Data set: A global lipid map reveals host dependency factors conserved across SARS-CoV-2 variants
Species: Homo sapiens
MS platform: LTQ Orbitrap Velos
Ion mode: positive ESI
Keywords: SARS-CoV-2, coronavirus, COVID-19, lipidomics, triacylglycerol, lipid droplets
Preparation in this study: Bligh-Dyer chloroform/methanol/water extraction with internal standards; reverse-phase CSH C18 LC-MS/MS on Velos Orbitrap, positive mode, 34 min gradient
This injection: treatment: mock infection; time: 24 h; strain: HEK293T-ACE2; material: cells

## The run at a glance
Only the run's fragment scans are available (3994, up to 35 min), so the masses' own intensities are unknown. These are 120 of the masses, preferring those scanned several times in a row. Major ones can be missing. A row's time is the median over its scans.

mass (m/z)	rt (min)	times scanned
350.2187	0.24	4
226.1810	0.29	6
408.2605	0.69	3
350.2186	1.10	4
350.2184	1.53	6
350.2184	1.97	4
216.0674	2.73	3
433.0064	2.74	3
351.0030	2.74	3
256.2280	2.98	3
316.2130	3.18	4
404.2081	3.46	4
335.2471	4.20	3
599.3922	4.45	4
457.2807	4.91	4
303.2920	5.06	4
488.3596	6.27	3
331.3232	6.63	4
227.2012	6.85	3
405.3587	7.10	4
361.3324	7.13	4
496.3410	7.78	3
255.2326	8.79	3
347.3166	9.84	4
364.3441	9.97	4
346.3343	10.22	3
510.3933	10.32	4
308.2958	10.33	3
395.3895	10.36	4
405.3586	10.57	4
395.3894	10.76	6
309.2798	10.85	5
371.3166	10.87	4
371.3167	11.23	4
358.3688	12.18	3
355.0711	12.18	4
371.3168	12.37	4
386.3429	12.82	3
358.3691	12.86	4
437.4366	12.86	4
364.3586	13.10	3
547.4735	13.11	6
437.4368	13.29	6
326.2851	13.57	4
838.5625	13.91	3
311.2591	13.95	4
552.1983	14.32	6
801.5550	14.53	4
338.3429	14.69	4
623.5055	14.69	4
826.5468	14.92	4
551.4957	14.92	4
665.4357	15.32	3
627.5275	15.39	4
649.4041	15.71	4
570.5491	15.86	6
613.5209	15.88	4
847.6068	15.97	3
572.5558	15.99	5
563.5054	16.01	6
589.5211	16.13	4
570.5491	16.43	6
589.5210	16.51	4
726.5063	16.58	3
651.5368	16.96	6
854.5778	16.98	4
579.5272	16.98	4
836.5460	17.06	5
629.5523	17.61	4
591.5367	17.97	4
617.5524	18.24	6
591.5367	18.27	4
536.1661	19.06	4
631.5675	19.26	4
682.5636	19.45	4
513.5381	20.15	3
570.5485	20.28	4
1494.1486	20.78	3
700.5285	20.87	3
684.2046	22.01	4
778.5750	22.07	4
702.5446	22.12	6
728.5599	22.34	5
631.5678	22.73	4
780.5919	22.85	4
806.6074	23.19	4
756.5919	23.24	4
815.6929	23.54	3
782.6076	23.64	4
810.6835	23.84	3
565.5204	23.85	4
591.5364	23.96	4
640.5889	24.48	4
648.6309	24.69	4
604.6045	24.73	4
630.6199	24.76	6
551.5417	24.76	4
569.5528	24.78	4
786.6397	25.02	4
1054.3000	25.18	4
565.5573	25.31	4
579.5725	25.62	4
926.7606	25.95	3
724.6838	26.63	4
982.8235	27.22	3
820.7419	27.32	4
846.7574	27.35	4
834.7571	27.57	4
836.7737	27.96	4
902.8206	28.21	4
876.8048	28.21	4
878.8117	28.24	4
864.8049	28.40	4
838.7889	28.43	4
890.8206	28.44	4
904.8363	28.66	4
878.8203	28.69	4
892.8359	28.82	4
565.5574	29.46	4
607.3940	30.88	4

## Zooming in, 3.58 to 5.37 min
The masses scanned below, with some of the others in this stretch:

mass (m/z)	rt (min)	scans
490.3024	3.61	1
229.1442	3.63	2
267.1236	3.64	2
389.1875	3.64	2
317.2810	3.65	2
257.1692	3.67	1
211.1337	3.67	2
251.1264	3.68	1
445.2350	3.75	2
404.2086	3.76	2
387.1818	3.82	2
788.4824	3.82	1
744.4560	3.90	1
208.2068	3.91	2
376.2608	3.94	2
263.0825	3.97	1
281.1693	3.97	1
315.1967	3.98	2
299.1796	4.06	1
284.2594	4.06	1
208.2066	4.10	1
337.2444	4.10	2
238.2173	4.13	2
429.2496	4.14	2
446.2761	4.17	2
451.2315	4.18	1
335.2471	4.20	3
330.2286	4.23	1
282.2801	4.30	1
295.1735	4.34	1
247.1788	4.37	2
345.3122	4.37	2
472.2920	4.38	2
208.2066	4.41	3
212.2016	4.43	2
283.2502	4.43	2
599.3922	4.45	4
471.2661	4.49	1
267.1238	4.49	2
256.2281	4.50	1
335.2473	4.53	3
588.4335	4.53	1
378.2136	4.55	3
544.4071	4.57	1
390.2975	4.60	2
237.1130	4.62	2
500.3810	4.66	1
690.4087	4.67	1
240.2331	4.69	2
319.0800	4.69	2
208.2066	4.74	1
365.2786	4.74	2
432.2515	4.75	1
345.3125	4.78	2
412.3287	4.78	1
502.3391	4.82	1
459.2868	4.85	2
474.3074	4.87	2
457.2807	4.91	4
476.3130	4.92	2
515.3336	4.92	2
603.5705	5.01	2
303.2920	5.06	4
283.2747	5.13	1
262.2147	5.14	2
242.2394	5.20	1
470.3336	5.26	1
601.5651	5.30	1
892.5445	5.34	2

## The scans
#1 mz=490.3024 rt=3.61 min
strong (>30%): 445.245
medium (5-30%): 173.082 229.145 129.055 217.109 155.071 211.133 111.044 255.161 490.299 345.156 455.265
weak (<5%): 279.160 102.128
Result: Losses from the precursor: C2H7N to 445.245. Formula candidates: C24H44NO9+, score 0.81. Assuming C24H44NO9+: assigned product ions: 455.265 C24H39O8+, 445.245 C22H37O9+, 345.156 C16H25O8+, 255.161 C14H23O4+, 229.145 C12H21O4+, 217.109 C10H17O5+, 211.133 C12H19O3+, 173.082 C8H13O4+, 155.071 C8H11O3+, 129.055 C6H9O3+, 111.044 C6H7O2+. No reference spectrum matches.

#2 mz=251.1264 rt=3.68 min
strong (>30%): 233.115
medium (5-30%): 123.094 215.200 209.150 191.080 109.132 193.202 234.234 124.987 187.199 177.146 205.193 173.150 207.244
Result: Best ion formula, uncertain: C12H20NaO4+. Some main peaks are unassigned, so the spectrum may be mixed.

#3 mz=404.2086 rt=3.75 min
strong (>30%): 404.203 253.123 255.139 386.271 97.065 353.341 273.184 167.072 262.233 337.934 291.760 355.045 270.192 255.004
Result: Best ion formula, uncertain: C22H30NO6+. Another ion of the same compound would help confirm this.

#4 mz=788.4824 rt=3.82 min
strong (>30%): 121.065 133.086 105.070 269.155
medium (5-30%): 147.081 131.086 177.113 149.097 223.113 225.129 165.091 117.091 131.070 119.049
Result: Likely formula C40H66O14 ([M+NH4]+, ion C40H70NO14+).
Peak assignments:
m/z 105.070 C8H9+
m/z 117.091 C6H13O2+
m/z 119.049 C8H7O+
m/z 121.065 C8H9O+
m/z 131.070 C6H11O3+
m/z 131.086 C10H11+
m/z 133.086 C6H13O3+
m/z 147.081 C10H11O+
m/z 149.097 C10H13O+
m/z 165.091 C10H13O2+
m/z 177.113 C8H17O4+
m/z 223.113 C16H15O+
m/z 225.129 C16H17O+
m/z 269.155 C18H21O2+

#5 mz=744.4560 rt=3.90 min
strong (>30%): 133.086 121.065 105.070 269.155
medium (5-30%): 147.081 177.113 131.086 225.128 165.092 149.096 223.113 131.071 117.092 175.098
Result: Likely formula C38H62O13 ([M+NH4]+, ion C38H66NO13+).
Candidates for C38H62O13 [M+NH4]+, with the chance of each:
0.09 OCCOCCOCCOCCOCCOCCOCCOCCOCCOCCOCCOCCOc1ccc(CCc2ccccc2)cc1 (in silico)
0.04 CC(c1ccccc1)c1ccc(OCCOCCOCCOCCOCCOCCOCCOCCOCCOCCOCCOCCO)cc1 (in silico)
0.03 OCCOCCOCCOCCOCCOCCOCCOCCOCCOCCOCCOCCOc1ccccc1CCc1ccccc1 (in silico)
0.84 none of these
Peak assignments:
m/z 105.070 C8H9+
m/z 117.092 C6H13O2+
m/z 121.065 C8H9O+
m/z 131.071 C6H11O3+
m/z 131.086 C10H11+
m/z 133.086 C6H13O3+
m/z 147.081 C10H11O+
m/z 149.096 C10H13O+
m/z 165.092 C10H13O2+
m/z 175.098 C8H15O4+
m/z 177.113 C8H17O4+
m/z 223.113 C16H15O+
m/z 225.128 C16H17O+
m/z 269.155 C18H21O2+

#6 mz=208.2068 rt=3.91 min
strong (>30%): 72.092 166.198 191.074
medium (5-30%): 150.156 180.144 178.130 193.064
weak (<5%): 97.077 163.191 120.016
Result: Best ion formula, uncertain: C14H26N+. Some main peaks are unassigned, so the spectrum may be mixed.

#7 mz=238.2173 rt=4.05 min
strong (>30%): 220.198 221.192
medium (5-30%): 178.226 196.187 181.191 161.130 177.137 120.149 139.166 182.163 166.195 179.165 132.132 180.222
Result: Best ion formula, uncertain: C15H28NO+. Some main peaks are unassigned, so the spectrum may be mixed.

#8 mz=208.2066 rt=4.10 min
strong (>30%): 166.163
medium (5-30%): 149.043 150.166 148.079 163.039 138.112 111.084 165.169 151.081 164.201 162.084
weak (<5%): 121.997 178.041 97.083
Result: Best ion formula, uncertain: C14H26N+. Some main peaks are unassigned, so the spectrum may be mixed.

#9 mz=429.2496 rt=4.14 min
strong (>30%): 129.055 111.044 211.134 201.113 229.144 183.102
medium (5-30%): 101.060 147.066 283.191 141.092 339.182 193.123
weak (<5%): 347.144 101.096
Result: Likely formula C22H36O8 ([M+H]+, ion C22H37O8+).
Candidates for C22H36O8 [M+H]+, with the chance of each:
0.07 O=C1CCCCC(=O)OCCCCOC(=O)CCCCC(=O)OCCCCCCO1 (in silico)
0.05 O=C1CCCCCCC(=O)OCCCCOC(=O)CCCCC(=O)OCCCCO1 (in silico)
0.88 none of these
Peak assignments:
m/z 101.060 C5H9O2+
m/z 111.044 C6H7O2+
m/z 129.055 C6H9O3+
m/z 141.092 C8H13O2+
m/z 147.066 C6H11O4+
m/z 183.102 C10H15O3+
m/z 193.123 C12H17O2+
m/z 201.113 C10H17O4+
m/z 211.134 C12H19O3+
m/z 229.144 C12H21O4+
m/z 283.191 C16H27O4+
m/z 339.182 C18H27O6+

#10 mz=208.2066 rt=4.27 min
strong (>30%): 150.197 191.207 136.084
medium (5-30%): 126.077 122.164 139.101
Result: Best ion formula, uncertain: C14H26N+. Some main peaks are unassigned, so the spectrum may be mixed.

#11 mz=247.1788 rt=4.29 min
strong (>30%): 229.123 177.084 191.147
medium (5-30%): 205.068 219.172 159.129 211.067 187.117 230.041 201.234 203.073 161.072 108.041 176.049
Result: Best ion formula, uncertain: C13H24N2NaO+. Another ion of the same compound would help confirm this. Some main peaks are unassigned, so the spectrum may be mixed.

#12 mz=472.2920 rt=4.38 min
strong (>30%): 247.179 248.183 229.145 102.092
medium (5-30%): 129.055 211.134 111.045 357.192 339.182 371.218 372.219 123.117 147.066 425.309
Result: Best ion formula, uncertain: C24H42NO8+.
Peak assignments:
m/z 111.045 C6H7O2+
m/z 123.117 C9H15+
m/z 129.055 C6H9O3+
m/z 147.066 C6H11O4+
m/z 211.134 C12H19O3+
m/z 229.145 C12H21O4+
m/z 339.182 C18H27O6+
m/z 357.192 C18H29O7+
m/z 372.219 C22H30NO4+

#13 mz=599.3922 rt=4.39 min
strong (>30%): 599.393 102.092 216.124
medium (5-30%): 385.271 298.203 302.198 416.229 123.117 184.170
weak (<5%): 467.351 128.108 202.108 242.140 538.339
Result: Formula candidates: C31H55N2O9+, score 0.68. Assuming C31H55N2O9+: assigned ions: 467.351 C26H47N2O5+, 416.229 C20H34NO8+, 385.271 C20H37N2O5+, 302.198 C15H28NO5+, 298.203 C16H28NO4+, 242.140 C12H20NO4+, 216.124 C10H18NO4+, 202.108 C9H16NO4+, 184.170 C11H22NO+, 128.108 C7H14NO+, 123.117 C9H15+, 102.092 C5H12NO+. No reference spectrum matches.

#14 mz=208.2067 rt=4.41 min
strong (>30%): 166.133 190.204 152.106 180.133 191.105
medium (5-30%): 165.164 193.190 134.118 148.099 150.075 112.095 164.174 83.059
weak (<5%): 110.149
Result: Best ion formula, uncertain: C14H26N+. Some main peaks are unassigned, so the spectrum may be mixed.

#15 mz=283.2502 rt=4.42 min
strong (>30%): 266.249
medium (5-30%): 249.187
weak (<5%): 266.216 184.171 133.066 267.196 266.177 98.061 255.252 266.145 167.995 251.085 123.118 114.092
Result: Formula candidates: C15H31N4O+, score 0.12. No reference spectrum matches.

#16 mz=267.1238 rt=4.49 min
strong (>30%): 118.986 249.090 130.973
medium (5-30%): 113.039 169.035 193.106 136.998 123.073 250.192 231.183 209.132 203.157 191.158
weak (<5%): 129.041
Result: Composition C14H19O5+; not identified further. A better scan would help confirm this. Some main peaks are unassigned, so the spectrum may be mixed.

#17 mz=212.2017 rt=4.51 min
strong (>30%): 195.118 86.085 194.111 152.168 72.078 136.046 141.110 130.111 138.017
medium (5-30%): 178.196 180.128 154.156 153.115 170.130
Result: Best ion formula, uncertain: C13H26NO+. Some main peaks are unassigned, so the spectrum may be mixed.

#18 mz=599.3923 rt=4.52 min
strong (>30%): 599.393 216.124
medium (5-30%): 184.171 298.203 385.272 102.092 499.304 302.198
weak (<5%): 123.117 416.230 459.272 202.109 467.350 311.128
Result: Formula candidates: C31H55N2O9+, score 0.52. Assuming C31H55N2O9+: assigned ions: 499.304 C25H43N2O8+, 467.350 C26H47N2O5+, 459.272 C22H39N2O8+, 416.230 C20H34NO8+, 385.272 C20H37N2O5+, 311.128 C19H19O4+, 302.198 C15H28NO5+, 298.203 C16H28NO4+, 216.124 C10H18NO4+, 202.109 C9H16NO4+, 184.171 C11H22NO+, 123.117 C9H15+, 102.092 C5H12NO+. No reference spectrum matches.

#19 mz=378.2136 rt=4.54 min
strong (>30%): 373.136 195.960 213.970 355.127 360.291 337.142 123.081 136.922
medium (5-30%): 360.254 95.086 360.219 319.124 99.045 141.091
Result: By mass alone: 123.081 C8H11O+, 99.045 C5H7O2+, 95.086 C7H11+. No formula scored well. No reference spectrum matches.

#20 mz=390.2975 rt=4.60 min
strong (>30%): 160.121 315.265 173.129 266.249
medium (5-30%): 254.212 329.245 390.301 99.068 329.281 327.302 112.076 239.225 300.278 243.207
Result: Losses from the precursor: C2H5NO2 to 315.265. By mass alone: 173.129 C8H17N2O2+, 112.076 C6H10NO+. Formula candidates: C19H40N3O5+, score 0.41. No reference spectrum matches.

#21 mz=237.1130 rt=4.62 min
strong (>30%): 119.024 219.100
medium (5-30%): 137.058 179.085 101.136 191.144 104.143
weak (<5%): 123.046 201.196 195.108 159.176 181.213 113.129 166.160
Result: Composition C13H17O4+; not identified further. A better scan would help confirm this. Some main peaks are unassigned, so the spectrum may be mixed.

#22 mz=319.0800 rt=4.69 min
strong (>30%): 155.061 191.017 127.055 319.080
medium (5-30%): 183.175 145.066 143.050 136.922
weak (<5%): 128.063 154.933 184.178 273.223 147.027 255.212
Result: Likely formula C20H14O2S ([M+H]+, ion C20H15O2S+). Class: Naphthalenes.
Candidates for C20H14O2S [M+H]+, with the chance of each:
0.34 2-naphthalen-2-ylsulfonylnaphthalene, O=S(=O)(c1ccc2ccccc2c1)c1ccc2ccccc2c1
0.09 2-naphthalen-1-ylsulfonylnaphthalene, O=S(=O)(c1ccc2ccccc2c1)c1cccc2ccccc12
0.04 1-naphthalen-1-ylsulfonylnaphthalene, O=S(=O)(c1cccc2ccccc12)c1cccc2ccccc12
0.53 none of these
Peak assignments:
m/z 127.055 C10H7+
m/z 143.050 C10H7O+
m/z 145.066 C10H9O+
m/z 191.017 C10H7O2S+
m/z 319.080 C20H15O2S+ precursor

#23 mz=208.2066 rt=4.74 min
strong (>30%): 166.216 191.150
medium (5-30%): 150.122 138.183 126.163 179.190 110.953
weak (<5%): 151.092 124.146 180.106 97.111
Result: Best ion formula, uncertain: C14H26N+. Some main peaks are unassigned, so the spectrum may be mixed.

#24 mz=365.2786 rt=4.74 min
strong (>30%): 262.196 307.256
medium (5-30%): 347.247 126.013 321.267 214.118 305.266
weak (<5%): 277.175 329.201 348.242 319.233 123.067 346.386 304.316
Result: Composition C19H38N2NaO3+; not identified further. A better scan would help confirm this. Some main peaks are unassigned, so the spectrum may be mixed.

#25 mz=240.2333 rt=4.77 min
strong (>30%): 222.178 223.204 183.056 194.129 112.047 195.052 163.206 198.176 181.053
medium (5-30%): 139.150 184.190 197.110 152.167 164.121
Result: Best ion formula, uncertain: C15H30NO+. A better scan would help confirm this. Some main peaks are unassigned, so the spectrum may be mixed.

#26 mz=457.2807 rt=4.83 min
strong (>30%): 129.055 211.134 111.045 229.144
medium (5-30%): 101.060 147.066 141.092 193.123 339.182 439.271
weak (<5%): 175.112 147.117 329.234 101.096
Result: Best ion formula, uncertain: C24H41O8+.
Peak assignments:
m/z 101.060 C5H9O2+
m/z 101.096 C6H13O+
m/z 111.045 C6H7O2+
m/z 129.055 C6H9O3+
m/z 141.092 C8H13O2+
m/z 147.066 C6H11O4+
m/z 147.117 C11H15+
m/z 175.112 C12H15O+
m/z 193.123 C12H17O2+
m/z 211.134 C12H19O3+
m/z 229.144 C12H21O4+
m/z 329.234 C18H33O5+
m/z 339.182 C18H27O6+
m/z 439.271 C24H39O7+

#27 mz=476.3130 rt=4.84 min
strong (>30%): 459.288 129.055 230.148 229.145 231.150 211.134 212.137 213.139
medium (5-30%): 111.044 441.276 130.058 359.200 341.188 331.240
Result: Best ion formula, uncertain: C24H44NO8+. What was isolated is the M+2 isotope of that ion.

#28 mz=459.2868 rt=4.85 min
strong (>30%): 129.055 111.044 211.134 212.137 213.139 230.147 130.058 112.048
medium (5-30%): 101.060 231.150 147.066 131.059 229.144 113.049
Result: By mass alone: 129.055 C6H9O3+, 111.044 C6H7O2+, 101.060 C5H9O2+. No formula scored well. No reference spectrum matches.

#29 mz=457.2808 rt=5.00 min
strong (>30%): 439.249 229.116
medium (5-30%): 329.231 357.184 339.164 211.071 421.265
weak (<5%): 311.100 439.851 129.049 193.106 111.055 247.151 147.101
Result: Best ion formula, uncertain: C24H41O8+. A better scan would help confirm this. Some main peaks are unassigned, so the spectrum may be mixed.

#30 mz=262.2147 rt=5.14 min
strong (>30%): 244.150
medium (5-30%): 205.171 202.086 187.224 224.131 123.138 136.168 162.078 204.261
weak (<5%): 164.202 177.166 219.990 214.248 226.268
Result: Best ion formula, uncertain: C15H29NNaO+. Another ion of the same compound would help confirm this. Some main peaks are unassigned, so the spectrum may be mixed.

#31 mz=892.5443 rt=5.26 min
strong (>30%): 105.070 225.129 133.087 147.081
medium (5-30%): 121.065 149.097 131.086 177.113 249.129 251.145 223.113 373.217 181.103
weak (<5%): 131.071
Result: Best ion formula, uncertain: C48H78NO14+.
Candidates for C48H74O14 [M+NH4]+, with the chance of each:
0.23 CC(c1ccccc1)c1ccc(OCCOCCOCCOCCOCCOCCOCCOCCOCCOCCOCCOCCOCCO)c(C(C)c2ccccc2)c1
0.77 none of these
Peak assignments:
m/z 105.070 C8H9+
m/z 121.065 C8H9O+
m/z 131.071 C6H11O3+
m/z 131.086 C10H11+
m/z 147.081 C10H11O+
m/z 149.097 C10H13O+
m/z 181.103 C14H13+
m/z 223.113 C16H15O+
m/z 225.129 C16H17O+
m/z 249.129 C18H17O+
m/z 251.145 C18H19O+
m/z 373.217 C26H29O2+

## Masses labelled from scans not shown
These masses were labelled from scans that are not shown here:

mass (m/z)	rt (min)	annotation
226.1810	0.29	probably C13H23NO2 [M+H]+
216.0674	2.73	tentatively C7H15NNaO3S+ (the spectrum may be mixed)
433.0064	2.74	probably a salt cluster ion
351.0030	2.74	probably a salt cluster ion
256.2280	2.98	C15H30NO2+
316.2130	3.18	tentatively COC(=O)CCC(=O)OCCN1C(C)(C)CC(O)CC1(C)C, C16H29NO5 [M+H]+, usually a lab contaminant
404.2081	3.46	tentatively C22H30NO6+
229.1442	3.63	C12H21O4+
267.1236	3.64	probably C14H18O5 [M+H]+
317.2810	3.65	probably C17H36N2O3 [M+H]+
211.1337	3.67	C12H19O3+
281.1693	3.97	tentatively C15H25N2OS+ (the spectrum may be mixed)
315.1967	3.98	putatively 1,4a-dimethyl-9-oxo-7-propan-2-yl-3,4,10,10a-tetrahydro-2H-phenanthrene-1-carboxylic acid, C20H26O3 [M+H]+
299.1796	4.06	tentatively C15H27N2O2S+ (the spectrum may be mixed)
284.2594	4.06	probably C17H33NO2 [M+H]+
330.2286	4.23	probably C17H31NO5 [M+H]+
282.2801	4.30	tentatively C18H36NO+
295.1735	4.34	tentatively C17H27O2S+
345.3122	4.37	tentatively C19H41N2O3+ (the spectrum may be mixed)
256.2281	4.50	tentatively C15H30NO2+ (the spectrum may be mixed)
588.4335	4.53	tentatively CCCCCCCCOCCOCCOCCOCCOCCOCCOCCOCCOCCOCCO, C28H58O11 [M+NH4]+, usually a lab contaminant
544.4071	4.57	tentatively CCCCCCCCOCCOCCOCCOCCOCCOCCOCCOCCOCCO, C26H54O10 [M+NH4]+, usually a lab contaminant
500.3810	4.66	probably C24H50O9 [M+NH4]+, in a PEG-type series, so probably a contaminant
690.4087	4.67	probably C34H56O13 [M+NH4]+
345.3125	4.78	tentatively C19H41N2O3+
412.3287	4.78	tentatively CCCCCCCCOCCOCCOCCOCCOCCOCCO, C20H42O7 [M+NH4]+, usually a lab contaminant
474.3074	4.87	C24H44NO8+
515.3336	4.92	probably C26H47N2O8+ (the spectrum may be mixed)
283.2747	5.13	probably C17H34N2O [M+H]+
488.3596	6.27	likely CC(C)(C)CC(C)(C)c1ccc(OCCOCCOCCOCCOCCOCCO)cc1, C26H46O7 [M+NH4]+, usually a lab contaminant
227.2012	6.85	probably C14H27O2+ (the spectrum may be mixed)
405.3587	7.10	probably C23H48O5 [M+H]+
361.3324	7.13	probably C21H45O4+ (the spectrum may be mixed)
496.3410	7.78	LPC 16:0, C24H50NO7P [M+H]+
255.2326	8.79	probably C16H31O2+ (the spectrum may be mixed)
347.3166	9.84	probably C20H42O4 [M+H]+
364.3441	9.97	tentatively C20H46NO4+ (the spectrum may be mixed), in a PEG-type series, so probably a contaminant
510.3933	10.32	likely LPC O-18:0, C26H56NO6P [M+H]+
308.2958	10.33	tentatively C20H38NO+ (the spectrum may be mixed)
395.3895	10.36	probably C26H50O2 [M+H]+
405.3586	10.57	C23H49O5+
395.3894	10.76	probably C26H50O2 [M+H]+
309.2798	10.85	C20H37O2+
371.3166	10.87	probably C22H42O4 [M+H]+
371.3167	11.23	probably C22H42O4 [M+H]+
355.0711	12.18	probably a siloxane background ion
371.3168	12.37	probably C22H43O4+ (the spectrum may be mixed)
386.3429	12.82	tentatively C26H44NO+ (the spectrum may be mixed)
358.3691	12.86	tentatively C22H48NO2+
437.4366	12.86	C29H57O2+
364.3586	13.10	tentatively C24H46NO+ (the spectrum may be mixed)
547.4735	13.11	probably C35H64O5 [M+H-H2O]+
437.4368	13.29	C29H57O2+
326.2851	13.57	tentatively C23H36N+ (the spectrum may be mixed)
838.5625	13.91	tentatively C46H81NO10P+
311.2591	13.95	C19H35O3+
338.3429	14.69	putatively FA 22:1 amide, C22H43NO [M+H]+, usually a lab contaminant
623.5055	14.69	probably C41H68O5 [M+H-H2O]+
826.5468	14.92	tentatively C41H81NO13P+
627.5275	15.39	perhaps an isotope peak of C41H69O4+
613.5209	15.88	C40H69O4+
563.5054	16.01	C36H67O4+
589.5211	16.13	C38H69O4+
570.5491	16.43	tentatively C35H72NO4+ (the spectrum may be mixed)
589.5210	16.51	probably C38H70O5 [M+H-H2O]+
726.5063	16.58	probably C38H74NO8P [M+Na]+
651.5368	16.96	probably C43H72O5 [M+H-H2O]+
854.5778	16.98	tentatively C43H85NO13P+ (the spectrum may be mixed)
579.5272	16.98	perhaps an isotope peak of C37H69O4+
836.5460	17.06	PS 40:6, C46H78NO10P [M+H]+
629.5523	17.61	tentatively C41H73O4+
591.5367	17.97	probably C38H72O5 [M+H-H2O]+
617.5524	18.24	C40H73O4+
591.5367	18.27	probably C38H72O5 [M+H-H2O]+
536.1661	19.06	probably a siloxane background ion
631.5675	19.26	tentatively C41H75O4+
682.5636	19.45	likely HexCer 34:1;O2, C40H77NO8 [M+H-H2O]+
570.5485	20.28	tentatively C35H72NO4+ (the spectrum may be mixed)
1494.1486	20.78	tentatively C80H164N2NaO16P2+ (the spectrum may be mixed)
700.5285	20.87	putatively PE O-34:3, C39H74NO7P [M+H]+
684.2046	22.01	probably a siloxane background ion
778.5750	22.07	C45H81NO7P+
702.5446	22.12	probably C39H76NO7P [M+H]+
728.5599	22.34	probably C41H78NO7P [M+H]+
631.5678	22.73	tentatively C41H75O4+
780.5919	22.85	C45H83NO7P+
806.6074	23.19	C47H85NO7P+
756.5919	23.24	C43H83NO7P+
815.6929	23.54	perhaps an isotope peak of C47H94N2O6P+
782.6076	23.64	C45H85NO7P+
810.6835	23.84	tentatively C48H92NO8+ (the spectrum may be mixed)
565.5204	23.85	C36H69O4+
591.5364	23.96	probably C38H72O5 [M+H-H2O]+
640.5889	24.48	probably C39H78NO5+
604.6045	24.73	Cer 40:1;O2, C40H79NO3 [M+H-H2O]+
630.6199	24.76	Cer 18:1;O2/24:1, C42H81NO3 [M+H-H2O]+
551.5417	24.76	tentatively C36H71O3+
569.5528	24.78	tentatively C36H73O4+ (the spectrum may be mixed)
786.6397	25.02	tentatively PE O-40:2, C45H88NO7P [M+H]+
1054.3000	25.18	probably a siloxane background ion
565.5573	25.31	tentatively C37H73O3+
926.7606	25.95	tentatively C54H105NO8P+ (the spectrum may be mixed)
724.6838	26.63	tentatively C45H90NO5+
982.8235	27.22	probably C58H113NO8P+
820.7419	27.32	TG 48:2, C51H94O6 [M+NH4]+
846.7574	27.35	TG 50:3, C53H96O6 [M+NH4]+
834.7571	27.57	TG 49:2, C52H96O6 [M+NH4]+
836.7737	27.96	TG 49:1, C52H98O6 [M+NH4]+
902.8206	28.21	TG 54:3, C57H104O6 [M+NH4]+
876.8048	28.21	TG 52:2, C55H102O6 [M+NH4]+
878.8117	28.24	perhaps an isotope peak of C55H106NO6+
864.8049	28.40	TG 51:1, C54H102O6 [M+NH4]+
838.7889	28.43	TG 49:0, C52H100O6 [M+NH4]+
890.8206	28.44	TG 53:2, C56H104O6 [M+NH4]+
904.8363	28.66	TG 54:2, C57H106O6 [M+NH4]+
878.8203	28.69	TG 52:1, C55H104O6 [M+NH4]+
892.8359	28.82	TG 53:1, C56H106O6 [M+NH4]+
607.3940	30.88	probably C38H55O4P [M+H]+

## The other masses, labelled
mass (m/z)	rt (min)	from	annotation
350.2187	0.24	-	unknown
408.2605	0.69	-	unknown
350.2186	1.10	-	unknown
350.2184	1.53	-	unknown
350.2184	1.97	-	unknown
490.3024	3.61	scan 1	unknown
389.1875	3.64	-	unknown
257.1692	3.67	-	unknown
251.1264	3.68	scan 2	tentatively C12H20NaO4+ (the spectrum may be mixed)
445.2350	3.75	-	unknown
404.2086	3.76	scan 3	tentatively C22H30NO6+
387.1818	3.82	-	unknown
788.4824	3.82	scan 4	probably C40H66O14 [M+NH4]+
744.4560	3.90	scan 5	probably C38H62O13 [M+NH4]+
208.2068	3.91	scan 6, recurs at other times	tentatively C14H26N+ (the spectrum may be mixed) (perhaps background, or a peak's tail)
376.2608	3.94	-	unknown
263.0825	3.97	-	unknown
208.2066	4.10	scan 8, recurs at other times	tentatively C14H26N+ (the spectrum may be mixed) (perhaps background, or a peak's tail)
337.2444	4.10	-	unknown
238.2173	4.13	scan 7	tentatively C15H28NO+ (the spectrum may be mixed)
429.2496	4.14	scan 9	probably C22H36O8 [M+H]+
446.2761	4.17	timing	probably [M+NH4]+ of the molecule that gives 429.2496 (C22H36O8)
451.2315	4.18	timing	probably [M+Na]+ of the molecule that gives 429.2496 (C22H36O8)
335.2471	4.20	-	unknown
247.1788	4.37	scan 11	tentatively C13H24N2NaO+ (the spectrum may be mixed)
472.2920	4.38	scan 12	tentatively C24H42NO8+
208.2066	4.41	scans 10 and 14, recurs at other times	tentatively C14H26N+ (the spectrum may be mixed) (perhaps background, or a peak's tail)
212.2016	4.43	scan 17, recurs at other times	tentatively C13H26NO+ (the spectrum may be mixed) (perhaps background, or a peak's tail)
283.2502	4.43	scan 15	unknown
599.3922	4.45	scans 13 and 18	unknown
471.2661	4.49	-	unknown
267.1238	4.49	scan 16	probably C14H19O5+ (the spectrum may be mixed)
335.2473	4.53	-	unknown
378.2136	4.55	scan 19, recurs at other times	unknown (perhaps background, or a peak's tail)
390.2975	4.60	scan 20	unknown
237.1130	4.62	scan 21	probably C13H17O4+ (the spectrum may be mixed)
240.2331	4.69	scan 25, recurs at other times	tentatively C15H30NO+ (the spectrum may be mixed) (perhaps background, or a peak's tail)
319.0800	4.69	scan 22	probably C20H14O2S [M+H]+
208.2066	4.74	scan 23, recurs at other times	tentatively C14H26N+ (the spectrum may be mixed) (perhaps background, or a peak's tail)
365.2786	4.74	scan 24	probably C19H38N2NaO3+ (the spectrum may be mixed)
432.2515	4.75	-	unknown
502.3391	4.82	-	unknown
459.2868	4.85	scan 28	unknown
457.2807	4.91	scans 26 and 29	tentatively C24H41O8+
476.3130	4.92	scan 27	perhaps an isotope peak of C24H44NO8+
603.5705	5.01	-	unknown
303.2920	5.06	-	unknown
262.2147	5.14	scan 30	tentatively C15H29NNaO+ (the spectrum may be mixed)
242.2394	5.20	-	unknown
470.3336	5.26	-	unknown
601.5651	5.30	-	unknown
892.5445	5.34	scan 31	tentatively C48H78NO14+
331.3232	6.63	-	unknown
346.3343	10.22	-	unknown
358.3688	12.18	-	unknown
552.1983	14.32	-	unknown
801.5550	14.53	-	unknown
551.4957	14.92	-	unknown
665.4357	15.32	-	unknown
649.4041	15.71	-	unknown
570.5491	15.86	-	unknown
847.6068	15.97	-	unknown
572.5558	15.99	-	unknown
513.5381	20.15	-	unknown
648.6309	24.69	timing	probably [M+H]+ of the molecule that gives 630.6199 (Cer 18:1;O2/24:1)
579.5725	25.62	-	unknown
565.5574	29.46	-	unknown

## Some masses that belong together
- At 4.14 min, 3 masses probably come from one molecule, C22H36O8: 429.2496 [M+H]+, 451.2315 [M+Na]+ and 446.2761 [M+NH4]+.
- At 24.76 min, 2 masses probably come from one molecule, Cer 18:1;O2/24:1 (C42H81NO3): 630.6199 [M+H-H2O]+ and 648.6309 [M+H]+.